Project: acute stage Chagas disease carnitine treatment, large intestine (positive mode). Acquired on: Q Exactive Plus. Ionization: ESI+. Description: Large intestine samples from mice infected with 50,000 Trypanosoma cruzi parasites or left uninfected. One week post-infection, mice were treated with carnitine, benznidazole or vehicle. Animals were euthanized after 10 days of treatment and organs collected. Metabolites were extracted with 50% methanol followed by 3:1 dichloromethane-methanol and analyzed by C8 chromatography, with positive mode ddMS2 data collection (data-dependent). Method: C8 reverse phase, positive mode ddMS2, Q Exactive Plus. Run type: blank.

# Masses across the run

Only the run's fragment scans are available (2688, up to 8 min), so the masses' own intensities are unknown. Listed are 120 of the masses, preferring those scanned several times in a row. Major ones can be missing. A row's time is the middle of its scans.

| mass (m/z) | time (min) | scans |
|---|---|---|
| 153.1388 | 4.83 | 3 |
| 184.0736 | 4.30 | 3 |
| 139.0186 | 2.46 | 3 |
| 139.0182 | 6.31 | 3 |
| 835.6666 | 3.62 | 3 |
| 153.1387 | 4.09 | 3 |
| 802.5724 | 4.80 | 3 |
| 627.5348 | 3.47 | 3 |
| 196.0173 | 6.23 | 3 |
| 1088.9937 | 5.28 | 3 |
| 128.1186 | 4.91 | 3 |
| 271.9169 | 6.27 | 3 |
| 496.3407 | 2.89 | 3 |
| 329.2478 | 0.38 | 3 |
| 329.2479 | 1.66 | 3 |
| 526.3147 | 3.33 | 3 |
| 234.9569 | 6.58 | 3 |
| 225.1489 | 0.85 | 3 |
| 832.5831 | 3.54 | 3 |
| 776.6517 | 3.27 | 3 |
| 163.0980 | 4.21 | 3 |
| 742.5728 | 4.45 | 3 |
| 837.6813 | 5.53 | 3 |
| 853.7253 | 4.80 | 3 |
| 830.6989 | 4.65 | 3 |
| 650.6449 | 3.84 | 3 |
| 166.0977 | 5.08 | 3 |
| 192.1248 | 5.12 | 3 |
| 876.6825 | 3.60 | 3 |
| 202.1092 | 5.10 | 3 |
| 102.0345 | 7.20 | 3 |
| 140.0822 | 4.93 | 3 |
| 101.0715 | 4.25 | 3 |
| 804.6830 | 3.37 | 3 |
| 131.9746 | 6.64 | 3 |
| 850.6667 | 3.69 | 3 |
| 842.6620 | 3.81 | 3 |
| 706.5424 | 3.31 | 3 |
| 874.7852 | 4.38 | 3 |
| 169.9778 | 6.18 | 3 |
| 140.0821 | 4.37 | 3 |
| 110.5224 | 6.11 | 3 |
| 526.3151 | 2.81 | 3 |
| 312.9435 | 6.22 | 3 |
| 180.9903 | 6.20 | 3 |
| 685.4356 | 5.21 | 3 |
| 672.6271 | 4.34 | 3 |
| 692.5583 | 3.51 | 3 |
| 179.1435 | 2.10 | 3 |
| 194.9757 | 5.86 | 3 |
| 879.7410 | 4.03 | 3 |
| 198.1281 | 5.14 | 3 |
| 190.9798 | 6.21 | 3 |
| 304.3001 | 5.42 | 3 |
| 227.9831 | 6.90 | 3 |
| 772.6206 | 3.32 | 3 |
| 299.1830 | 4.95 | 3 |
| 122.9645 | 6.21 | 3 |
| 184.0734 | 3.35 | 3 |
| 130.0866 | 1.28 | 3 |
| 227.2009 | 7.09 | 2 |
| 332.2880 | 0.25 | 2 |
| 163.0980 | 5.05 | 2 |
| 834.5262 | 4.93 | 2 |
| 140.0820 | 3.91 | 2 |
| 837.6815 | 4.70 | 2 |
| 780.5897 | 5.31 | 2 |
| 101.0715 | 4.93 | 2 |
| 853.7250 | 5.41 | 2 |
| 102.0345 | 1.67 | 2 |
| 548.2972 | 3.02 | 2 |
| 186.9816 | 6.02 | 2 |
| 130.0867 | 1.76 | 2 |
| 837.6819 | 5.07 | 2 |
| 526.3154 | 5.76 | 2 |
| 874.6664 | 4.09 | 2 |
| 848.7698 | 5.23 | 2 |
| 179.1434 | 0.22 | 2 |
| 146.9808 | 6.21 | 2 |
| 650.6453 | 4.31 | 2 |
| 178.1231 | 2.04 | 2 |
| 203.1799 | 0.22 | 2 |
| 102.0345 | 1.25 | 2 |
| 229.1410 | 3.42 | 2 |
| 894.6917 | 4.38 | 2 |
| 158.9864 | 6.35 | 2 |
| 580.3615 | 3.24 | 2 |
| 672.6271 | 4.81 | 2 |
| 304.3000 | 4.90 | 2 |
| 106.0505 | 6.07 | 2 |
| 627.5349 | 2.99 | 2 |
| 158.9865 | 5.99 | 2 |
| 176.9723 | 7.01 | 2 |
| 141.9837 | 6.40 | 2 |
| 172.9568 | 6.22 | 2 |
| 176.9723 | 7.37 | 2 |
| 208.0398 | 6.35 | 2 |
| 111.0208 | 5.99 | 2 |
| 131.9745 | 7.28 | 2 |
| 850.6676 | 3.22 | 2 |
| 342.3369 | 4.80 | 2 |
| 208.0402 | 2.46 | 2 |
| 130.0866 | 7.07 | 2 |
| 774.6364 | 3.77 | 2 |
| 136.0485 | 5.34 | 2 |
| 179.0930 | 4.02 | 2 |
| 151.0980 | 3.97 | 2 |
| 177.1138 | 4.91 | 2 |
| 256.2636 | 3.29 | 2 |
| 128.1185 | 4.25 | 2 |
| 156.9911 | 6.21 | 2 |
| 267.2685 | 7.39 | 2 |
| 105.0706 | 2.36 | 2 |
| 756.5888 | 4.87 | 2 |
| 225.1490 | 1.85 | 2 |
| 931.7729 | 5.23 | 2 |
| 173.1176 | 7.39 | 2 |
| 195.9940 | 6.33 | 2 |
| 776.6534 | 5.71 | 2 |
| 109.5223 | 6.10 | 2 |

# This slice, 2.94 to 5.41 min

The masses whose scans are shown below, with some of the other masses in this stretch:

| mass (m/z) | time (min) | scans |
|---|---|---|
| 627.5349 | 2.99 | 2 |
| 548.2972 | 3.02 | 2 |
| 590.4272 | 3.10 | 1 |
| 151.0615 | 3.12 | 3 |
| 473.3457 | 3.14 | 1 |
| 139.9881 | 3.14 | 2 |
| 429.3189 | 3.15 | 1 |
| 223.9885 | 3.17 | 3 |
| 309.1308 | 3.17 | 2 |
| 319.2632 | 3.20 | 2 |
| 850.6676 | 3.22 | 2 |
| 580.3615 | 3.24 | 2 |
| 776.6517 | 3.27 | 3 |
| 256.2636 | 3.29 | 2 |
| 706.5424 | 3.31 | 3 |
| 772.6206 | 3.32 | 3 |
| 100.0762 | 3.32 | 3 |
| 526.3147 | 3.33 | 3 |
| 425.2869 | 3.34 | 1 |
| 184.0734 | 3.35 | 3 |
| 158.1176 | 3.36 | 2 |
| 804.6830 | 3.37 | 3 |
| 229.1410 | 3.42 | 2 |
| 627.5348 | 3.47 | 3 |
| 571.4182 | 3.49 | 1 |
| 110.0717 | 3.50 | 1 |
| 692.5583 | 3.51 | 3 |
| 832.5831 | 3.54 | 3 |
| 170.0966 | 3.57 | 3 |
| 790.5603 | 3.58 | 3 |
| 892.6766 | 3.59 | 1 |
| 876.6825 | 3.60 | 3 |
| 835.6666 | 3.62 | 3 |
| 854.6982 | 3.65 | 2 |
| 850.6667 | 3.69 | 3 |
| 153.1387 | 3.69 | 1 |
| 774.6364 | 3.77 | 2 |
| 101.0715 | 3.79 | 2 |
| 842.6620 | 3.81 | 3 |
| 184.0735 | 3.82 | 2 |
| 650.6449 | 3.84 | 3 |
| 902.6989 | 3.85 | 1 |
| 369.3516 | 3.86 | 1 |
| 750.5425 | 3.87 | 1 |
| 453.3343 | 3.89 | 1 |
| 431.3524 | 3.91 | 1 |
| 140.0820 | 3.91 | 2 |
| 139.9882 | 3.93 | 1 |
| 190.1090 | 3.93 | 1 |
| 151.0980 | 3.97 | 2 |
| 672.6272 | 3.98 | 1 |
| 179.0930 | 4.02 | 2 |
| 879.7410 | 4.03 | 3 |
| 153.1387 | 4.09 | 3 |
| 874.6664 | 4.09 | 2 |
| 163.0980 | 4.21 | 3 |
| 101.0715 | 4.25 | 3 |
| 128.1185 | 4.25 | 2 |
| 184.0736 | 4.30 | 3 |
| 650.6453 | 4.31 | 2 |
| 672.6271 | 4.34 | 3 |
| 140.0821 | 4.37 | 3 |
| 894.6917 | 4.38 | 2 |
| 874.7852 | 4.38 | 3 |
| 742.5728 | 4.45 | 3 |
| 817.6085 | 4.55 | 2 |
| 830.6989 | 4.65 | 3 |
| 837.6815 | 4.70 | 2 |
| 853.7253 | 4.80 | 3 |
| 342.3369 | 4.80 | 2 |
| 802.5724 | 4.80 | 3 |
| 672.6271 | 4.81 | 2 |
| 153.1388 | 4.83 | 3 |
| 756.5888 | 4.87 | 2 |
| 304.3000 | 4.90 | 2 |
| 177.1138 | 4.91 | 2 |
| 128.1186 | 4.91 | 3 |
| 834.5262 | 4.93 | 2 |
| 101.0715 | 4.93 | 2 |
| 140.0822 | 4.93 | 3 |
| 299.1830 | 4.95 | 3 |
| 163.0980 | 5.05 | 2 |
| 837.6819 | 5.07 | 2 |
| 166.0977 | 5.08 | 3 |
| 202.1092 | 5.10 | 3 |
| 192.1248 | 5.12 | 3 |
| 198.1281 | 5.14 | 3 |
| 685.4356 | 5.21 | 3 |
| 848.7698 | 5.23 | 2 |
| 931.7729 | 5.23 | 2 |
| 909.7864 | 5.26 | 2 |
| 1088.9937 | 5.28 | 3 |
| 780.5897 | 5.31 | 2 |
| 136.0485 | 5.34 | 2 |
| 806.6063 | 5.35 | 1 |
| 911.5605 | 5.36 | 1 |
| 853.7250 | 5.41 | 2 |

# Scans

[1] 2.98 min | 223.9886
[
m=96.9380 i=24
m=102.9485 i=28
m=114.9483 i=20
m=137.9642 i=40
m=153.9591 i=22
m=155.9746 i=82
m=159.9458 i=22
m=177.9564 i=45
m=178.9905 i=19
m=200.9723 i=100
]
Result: Likely inorganic or metal-containing ion.

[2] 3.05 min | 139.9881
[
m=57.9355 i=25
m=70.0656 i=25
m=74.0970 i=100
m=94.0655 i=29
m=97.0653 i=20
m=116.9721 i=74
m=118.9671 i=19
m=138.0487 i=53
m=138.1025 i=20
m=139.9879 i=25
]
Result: Likely inorganic or metal-containing ion. A better scan would help confirm this.

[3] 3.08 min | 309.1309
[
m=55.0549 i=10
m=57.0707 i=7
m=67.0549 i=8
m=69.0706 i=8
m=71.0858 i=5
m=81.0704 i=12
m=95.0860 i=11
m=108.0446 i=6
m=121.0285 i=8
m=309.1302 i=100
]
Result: Best ion formula, uncertain: C11H21N2O8+. The call may need more than this one scan.
Ranked candidates for C11H20N2O8 [M+H]+:
NC(=O)CCC(NCC(=O)C(O)C(O)C(O)CO)C(=O)O 26%
not listed 74%
Peaks:
309.1302: C11H21N2O8+ precursor
121.0285: C7H5O2+
108.0446: C6H6NO+
95.0860: C7H11+
81.0704: C6H9+
71.0858: C5H11+
69.0706: C5H9+
67.0549: C5H7+
57.0707: C4H9+
55.0549: C4H7+

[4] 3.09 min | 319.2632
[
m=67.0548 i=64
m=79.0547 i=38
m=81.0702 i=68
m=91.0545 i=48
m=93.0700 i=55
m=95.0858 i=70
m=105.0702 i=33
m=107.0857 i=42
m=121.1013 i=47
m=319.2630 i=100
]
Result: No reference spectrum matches. No formula scored well. Low-mass fragments fit 121.1013 C9H13+, 107.0857 C8H11+, 105.0702 C8H9+, 95.0858 C7H11+, 93.0700 C7H9+, 91.0545 C7H7+, 81.0702 C6H9+, 79.0547 C6H7+, 67.0548 C5H7+. Commonly read as 91.0545 (benzyl or tropylium), though other structures fit.

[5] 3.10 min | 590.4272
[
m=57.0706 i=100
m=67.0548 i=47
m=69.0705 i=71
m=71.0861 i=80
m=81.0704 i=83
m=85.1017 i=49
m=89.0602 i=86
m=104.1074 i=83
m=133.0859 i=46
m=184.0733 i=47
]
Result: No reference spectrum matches. Formula candidates: C31H60NO9+, score 0.73. Under C31H60NO9+: assigned product ions: 85.1017 C6H13+, 81.0704 C6H9+, 71.0861 C5H11+, 69.0705 C5H9+, 67.0548 C5H7+, 57.0706 C4H9+.

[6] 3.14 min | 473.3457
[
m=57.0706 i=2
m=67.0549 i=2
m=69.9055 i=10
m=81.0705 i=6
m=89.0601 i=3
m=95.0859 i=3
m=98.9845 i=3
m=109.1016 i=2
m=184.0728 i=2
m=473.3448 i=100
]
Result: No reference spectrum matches. No formula scored well. Low-mass fragments fit 109.1016 C8H13+, 95.0859 C7H11+, 89.0601 C4H9O2+, 81.0705 C6H9+, 67.0549 C5H7+. Commonly read as 89.0601 (polyethylene glycol unit), though other structures fit.

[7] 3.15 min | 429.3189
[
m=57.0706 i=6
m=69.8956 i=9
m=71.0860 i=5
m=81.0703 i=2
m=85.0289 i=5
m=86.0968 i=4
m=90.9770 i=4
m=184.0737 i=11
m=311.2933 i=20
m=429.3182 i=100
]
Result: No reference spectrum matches. No formula scored well. Low-mass fragments fit 86.0968 C5H12N+, 85.0289 C4H5O2+, 81.0703 C6H9+, 71.0860 C5H11+, 57.0706 C4H9+.

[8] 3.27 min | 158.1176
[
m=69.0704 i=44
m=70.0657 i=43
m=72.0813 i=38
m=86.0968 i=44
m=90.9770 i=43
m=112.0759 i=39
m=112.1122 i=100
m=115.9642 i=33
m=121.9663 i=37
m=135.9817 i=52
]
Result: Likely formula C8H15NO2 ([M+H]+, ion C8H16NO2+).
Peaks:
112.1122: C7H14N+ (CH2O2 lost)
112.0759: C6H10NO+ (C2H6O lost)
86.0968: C5H12N+ (C3H4O2 lost)
72.0813: C4H10N+ (C4H6O2 lost)
70.0657: C4H8N+ (C4H8O2 lost)
69.0704: C5H9+ (C3H7NO2 lost)

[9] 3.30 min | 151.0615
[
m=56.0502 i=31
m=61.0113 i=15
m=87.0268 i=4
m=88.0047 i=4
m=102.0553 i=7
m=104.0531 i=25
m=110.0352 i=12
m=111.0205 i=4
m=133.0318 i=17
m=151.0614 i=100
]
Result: Best ion formula, uncertain: C6H7N4O+.

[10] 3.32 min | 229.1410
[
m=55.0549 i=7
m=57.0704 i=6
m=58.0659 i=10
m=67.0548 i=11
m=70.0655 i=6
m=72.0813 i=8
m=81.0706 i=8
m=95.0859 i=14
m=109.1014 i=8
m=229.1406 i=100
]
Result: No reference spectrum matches. No formula scored well. Low-mass fragments fit 72.0813 C4H10N+, 70.0655 C4H8N+, 57.0704 C4H9+. Commonly read as 70.0655 (proline immonium), though other structures fit.

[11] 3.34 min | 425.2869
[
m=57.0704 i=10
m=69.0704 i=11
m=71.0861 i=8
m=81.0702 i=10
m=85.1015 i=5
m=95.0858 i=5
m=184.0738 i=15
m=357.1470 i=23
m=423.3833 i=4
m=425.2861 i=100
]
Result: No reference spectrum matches. No formula scored well. Low-mass fragments fit 95.0858 C7H11+, 85.1015 C6H13+, 81.0702 C6H9+, 71.0861 C5H11+, 69.0704 C5H9+, 57.0704 C4H9+.

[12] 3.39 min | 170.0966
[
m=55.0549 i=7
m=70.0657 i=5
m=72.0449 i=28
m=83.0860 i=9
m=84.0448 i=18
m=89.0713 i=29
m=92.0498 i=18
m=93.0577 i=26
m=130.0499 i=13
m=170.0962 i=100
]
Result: The ion is C12H12N+.

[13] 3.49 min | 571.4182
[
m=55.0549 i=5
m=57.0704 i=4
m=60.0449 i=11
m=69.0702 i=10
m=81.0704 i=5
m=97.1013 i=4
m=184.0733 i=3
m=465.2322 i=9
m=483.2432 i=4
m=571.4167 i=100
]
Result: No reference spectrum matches. No formula scored well. Low-mass fragments fit 97.1013 C7H13+, 81.0704 C6H9+, 69.0702 C5H9+, 60.0449 C2H6NO+, 57.0704 C4H9+, 55.0549 C4H7+.

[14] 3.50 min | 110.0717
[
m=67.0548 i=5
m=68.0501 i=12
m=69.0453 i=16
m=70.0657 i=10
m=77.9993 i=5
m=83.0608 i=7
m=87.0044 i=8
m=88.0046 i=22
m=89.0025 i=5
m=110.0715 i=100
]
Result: The ion is C5H8N3+.

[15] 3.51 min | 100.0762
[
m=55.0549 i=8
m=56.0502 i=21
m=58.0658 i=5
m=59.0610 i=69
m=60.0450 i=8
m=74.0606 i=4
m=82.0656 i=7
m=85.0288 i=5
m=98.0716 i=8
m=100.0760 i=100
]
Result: The ion is C5H10NO+.

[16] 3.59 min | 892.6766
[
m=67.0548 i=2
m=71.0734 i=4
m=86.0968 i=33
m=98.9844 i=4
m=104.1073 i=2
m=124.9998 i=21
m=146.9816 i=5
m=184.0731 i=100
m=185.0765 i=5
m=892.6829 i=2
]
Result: Best ion formula, uncertain: C50H96NNaO8P+.
Peaks:
892.6829: C50H96NNaO8P+ precursor
146.9816: C2H5NaO4P+
86.0968: C5H12N+

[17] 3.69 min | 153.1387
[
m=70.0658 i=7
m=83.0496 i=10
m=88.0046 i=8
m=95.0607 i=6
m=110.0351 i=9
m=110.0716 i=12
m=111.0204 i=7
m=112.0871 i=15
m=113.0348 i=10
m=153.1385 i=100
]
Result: The ion is C9H17N2+. Another ion of the same compound would help confirm this.

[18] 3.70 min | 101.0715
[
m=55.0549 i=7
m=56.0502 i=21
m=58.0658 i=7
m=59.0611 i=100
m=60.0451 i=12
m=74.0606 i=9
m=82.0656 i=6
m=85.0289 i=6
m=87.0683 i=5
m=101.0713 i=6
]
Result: Likely formula C4H8N2O ([M+H]+, ion C4H9N2O+).
Peaks:
101.0713: C4H9N2O+ precursor
74.0606: C3H8NO+ (HCN lost)
60.0451: C2H6NO+ (C2H3N lost)
59.0611: C2H7N2+ (C2H2O lost)
58.0658: C3H8N+ (HNCO lost)
56.0502: C3H6N+ (CH3NO lost)

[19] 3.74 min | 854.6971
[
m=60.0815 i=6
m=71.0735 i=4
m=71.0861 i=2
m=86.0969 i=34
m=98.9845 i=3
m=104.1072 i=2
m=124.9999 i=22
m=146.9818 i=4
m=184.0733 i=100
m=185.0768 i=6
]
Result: Likely formula C50H96NO7P ([M+H]+, ion C50H97NO7P+). Class: Glycerophospholipids.
Peaks:
184.0733: C5H15NO4P+
124.9999: C2H6O4P+
86.0969: C5H12N+
60.0815: C3H10N+

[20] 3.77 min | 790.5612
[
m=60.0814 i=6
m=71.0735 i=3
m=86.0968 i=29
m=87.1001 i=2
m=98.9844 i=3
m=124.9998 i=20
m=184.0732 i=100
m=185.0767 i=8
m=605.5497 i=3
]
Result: A weak lead: PC 34:2;O2, C42H80NO10P, [M+H]+.
Peaks:
184.0732: C5H15NO4P+
124.9998: C2H6O4P+
86.0968: C5H12N+
60.0814: C3H10N+

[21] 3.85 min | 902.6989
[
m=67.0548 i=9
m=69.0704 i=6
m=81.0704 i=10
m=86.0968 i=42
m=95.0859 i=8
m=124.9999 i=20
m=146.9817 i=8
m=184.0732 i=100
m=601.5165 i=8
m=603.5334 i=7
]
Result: Likely formula C54H96NO7P ([M+H]+, ion C54H97NO7P+). A better scan would help confirm this.
Peaks:
184.0732: C5H15NO4P+
124.9999: C2H6O4P+
95.0859: C7H11+
86.0968: C5H12N+
81.0704: C6H9+
69.0704: C5H9+
67.0548: C5H7+

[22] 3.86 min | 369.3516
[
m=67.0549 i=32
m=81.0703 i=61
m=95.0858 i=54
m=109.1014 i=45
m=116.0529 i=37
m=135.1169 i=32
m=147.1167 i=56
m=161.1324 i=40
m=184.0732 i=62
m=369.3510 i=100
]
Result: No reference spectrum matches. No formula scored well. Low-mass fragments fit 161.1324 C12H17+, 147.1167 C11H15+, 135.1169 C10H15+, 109.1014 C8H13+, 95.0858 C7H11+, 81.0703 C6H9+, 67.0549 C5H7+.

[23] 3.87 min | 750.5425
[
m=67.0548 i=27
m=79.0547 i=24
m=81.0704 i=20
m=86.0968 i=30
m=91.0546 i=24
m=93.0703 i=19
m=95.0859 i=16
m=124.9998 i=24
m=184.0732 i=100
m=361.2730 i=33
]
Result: Best ion formula, uncertain: C41H78NNaO7P+. Class: Glycerophospholipids. Another ion of the same compound would help confirm this.
Peaks:
361.2730: C21H38NaO3+
95.0859: C7H11+
93.0703: C7H9+
91.0546: C7H7+
86.0968: C5H12N+
81.0704: C6H9+
79.0547: C6H7+
67.0548: C5H7+

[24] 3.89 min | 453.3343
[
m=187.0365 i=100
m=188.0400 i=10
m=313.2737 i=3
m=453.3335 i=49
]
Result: Best ion formula, uncertain: C28H46NaO3+. Another ion of the same compound would help confirm this.
Peaks:
453.3335: C28H46NaO3+ precursor
187.0365: C9H8NaO3+

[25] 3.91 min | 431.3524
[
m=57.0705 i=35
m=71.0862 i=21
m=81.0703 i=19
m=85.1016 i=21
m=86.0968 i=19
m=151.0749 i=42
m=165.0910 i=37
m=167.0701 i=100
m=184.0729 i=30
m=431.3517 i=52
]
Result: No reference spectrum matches. No formula scored well. Low-mass fragments fit 86.0968 C5H12N+, 85.1016 C6H13+, 81.0703 C6H9+, 71.0862 C5H11+, 57.0705 C4H9+.

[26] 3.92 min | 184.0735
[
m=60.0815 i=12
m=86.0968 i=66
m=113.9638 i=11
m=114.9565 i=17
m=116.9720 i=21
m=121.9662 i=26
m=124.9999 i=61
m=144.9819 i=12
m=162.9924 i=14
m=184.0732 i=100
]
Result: The ion is C5H15NO4P+. May be an in-source fragment.

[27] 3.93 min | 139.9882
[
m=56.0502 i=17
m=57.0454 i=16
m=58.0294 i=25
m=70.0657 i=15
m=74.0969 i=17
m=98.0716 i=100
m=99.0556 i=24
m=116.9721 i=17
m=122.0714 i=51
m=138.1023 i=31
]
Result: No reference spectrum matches. No formula scored well.

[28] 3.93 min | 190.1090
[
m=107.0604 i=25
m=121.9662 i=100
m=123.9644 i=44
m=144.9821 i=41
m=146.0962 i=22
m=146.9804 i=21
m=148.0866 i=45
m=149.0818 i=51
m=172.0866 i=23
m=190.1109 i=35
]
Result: The ion is C9H12N5+.

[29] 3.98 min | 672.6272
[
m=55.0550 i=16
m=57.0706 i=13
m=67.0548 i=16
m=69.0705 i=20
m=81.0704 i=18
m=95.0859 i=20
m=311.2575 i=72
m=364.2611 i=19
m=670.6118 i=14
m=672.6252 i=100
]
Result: A weak lead: Cer 42:1;O2, C42H83NO3, [M+Na]+.
Peaks:
672.6252: C42H83NNaO3+ precursor
311.2575: C17H36NaO3+
95.0859: C7H11+
81.0704: C6H9+
69.0705: C5H9+
67.0548: C5H7+
57.0706: C4H9+
55.0550: C4H7+

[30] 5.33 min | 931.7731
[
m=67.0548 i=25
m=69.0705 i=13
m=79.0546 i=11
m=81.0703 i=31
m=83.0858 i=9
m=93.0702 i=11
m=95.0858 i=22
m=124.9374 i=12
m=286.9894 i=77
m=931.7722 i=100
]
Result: Best ion formula, uncertain: C59H104NaO6+.
Peaks:
95.0858: C7H11+
93.0702: C7H9+
83.0858: C6H11+
81.0703: C6H9+
79.0546: C6H7+
69.0705: C5H9+
67.0548: C5H7+

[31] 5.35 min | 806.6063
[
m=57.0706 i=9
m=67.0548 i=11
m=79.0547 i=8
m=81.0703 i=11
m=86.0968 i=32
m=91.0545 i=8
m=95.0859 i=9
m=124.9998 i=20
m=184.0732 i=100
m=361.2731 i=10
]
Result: Best ion formula, uncertain: C47H85NO7P+.
Peaks:
184.0732: C5H15NO4P+
124.9998: C2H6O4P+
95.0859: C7H11+
91.0545: C7H7+
86.0968: C5H12N+
81.0703: C6H9+
79.0547: C6H7+
67.0548: C5H7+
57.0706: C4H9+

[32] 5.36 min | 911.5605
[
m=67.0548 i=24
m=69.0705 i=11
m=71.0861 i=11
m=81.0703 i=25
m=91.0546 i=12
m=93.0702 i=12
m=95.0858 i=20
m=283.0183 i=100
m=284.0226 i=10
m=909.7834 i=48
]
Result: Best ion formula, uncertain: C47H85NaO13P+.

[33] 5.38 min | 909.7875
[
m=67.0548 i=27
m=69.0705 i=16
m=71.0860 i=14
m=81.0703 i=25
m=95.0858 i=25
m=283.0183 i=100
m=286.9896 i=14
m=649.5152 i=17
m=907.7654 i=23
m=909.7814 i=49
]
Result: Best ion formula, uncertain: C57H106NaO6+.
Peaks:
909.7814: C57H106NaO6+ precursor
95.0858: C7H11+
81.0703: C6H9+
71.0860: C5H11+
69.0705: C5H9+
67.0548: C5H7+

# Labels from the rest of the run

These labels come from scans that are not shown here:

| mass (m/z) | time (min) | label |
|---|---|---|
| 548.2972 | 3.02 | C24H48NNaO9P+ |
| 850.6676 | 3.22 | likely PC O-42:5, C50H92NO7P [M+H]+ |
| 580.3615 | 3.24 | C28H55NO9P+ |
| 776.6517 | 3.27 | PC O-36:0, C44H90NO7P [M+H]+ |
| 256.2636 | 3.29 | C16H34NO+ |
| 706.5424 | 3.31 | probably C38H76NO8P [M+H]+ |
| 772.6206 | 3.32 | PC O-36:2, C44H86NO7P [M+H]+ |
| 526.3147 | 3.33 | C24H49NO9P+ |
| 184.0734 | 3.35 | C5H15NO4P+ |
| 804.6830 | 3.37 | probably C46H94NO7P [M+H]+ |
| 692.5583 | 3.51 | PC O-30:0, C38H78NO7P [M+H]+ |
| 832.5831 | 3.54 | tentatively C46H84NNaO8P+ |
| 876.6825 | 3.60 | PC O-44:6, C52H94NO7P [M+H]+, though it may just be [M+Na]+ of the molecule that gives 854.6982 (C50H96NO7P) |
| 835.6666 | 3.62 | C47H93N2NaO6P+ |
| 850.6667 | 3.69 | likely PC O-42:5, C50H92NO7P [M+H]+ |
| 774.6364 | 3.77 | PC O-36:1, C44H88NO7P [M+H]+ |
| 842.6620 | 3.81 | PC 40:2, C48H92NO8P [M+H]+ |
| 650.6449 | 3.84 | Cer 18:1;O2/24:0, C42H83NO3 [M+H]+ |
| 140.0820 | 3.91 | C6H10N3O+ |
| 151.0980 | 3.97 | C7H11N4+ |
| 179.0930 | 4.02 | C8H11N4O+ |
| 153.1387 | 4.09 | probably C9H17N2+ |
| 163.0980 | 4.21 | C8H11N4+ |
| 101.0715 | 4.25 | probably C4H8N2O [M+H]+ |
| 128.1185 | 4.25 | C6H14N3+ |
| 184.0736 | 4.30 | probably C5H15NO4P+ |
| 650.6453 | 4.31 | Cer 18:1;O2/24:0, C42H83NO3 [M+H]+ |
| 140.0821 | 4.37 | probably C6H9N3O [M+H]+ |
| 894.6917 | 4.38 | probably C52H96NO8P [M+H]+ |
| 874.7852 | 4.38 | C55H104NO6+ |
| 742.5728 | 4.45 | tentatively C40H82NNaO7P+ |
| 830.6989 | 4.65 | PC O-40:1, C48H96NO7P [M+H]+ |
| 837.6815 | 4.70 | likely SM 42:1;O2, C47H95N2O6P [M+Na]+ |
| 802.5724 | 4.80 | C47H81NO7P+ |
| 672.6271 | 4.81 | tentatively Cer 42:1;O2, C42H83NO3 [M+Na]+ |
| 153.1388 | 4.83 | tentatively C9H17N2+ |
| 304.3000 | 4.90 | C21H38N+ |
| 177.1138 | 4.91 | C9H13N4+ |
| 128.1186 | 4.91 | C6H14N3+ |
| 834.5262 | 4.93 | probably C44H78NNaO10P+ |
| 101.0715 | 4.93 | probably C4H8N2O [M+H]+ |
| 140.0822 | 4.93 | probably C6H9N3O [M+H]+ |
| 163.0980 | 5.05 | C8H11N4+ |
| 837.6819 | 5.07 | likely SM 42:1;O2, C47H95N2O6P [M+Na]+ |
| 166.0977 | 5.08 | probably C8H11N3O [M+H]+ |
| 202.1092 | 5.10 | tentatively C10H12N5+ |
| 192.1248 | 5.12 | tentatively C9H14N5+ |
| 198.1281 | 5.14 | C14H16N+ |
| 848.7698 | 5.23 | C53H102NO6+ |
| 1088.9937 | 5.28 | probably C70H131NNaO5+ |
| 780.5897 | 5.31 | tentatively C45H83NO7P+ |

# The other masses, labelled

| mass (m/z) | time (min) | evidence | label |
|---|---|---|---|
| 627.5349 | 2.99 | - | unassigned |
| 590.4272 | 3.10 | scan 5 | unassigned |
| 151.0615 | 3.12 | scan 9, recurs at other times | tentatively C6H7N4O+ (perhaps background, or a peak's tail) |
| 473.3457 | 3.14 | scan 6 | unassigned |
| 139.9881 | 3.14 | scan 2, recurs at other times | probably an inorganic or metal-containing ion (perhaps background, or a peak's tail) |
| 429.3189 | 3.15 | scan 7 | unassigned |
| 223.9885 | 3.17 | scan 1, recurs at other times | probably an inorganic or metal-containing ion (perhaps background, or a peak's tail) |
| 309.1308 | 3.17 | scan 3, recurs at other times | tentatively C11H21N2O8+ (perhaps background, or a peak's tail) |
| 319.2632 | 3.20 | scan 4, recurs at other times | unassigned (perhaps background, or a peak's tail) |
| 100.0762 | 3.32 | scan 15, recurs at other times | probably C5H10NO+ (perhaps background, or a peak's tail) |
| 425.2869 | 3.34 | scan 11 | unassigned |
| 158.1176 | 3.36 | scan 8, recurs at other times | probably C8H15NO2 [M+H]+ (perhaps background, or a peak's tail) |
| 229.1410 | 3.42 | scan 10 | unassigned |
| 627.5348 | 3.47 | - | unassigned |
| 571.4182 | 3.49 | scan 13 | unassigned |
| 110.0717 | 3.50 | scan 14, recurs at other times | probably C5H8N3+ (perhaps background, or a peak's tail) |
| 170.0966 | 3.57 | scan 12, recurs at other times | probably C12H12N+ (perhaps background, or a peak's tail) |
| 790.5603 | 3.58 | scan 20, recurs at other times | tentatively PC 34:2;O2, C42H80NO10P [M+H]+ (perhaps background, or a peak's tail) |
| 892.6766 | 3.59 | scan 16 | tentatively C50H96NNaO8P+ |
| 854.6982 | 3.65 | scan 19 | probably C50H96NO7P [M+H]+ |
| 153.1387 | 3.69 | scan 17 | probably C9H17N2+ |
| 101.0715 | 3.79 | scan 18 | probably C4H8N2O [M+H]+ |
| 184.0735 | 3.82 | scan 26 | probably C5H15NO4P+ |
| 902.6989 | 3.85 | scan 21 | probably C54H96NO7P [M+H]+ |
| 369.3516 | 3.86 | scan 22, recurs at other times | unassigned (perhaps background, or a peak's tail) |
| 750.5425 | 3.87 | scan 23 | tentatively C41H78NNaO7P+ |
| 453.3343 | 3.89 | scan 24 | tentatively C28H46NaO3+ |
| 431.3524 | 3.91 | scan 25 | unassigned |
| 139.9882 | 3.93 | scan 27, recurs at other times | unassigned (perhaps background, or a peak's tail) |
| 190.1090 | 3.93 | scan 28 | probably C9H12N5+ |
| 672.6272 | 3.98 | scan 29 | tentatively Cer 42:1;O2, C42H83NO3 [M+Na]+ |
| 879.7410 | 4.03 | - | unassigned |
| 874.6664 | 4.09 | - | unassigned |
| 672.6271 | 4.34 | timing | probably [M+Na]+ of the molecule that gives 650.6453 (Cer 18:1;O2/24:0) |
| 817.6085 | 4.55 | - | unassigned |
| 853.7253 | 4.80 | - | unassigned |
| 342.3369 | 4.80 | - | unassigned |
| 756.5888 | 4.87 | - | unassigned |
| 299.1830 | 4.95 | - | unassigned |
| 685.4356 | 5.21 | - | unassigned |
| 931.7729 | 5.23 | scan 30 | tentatively C59H104NaO6+ |
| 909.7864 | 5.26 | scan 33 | tentatively C57H106NaO6+ |
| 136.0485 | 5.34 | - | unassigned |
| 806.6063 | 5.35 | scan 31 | tentatively C47H85NO7P+ |
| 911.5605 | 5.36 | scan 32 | tentatively C47H85NaO13P+ |
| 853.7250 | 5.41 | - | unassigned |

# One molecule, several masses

- At 4.31 min, 2 masses probably come from one molecule, Cer 18:1;O2/24:0 (C42H83NO3): 650.6453 [M+H]+ and 672.6271 [M+Na]+.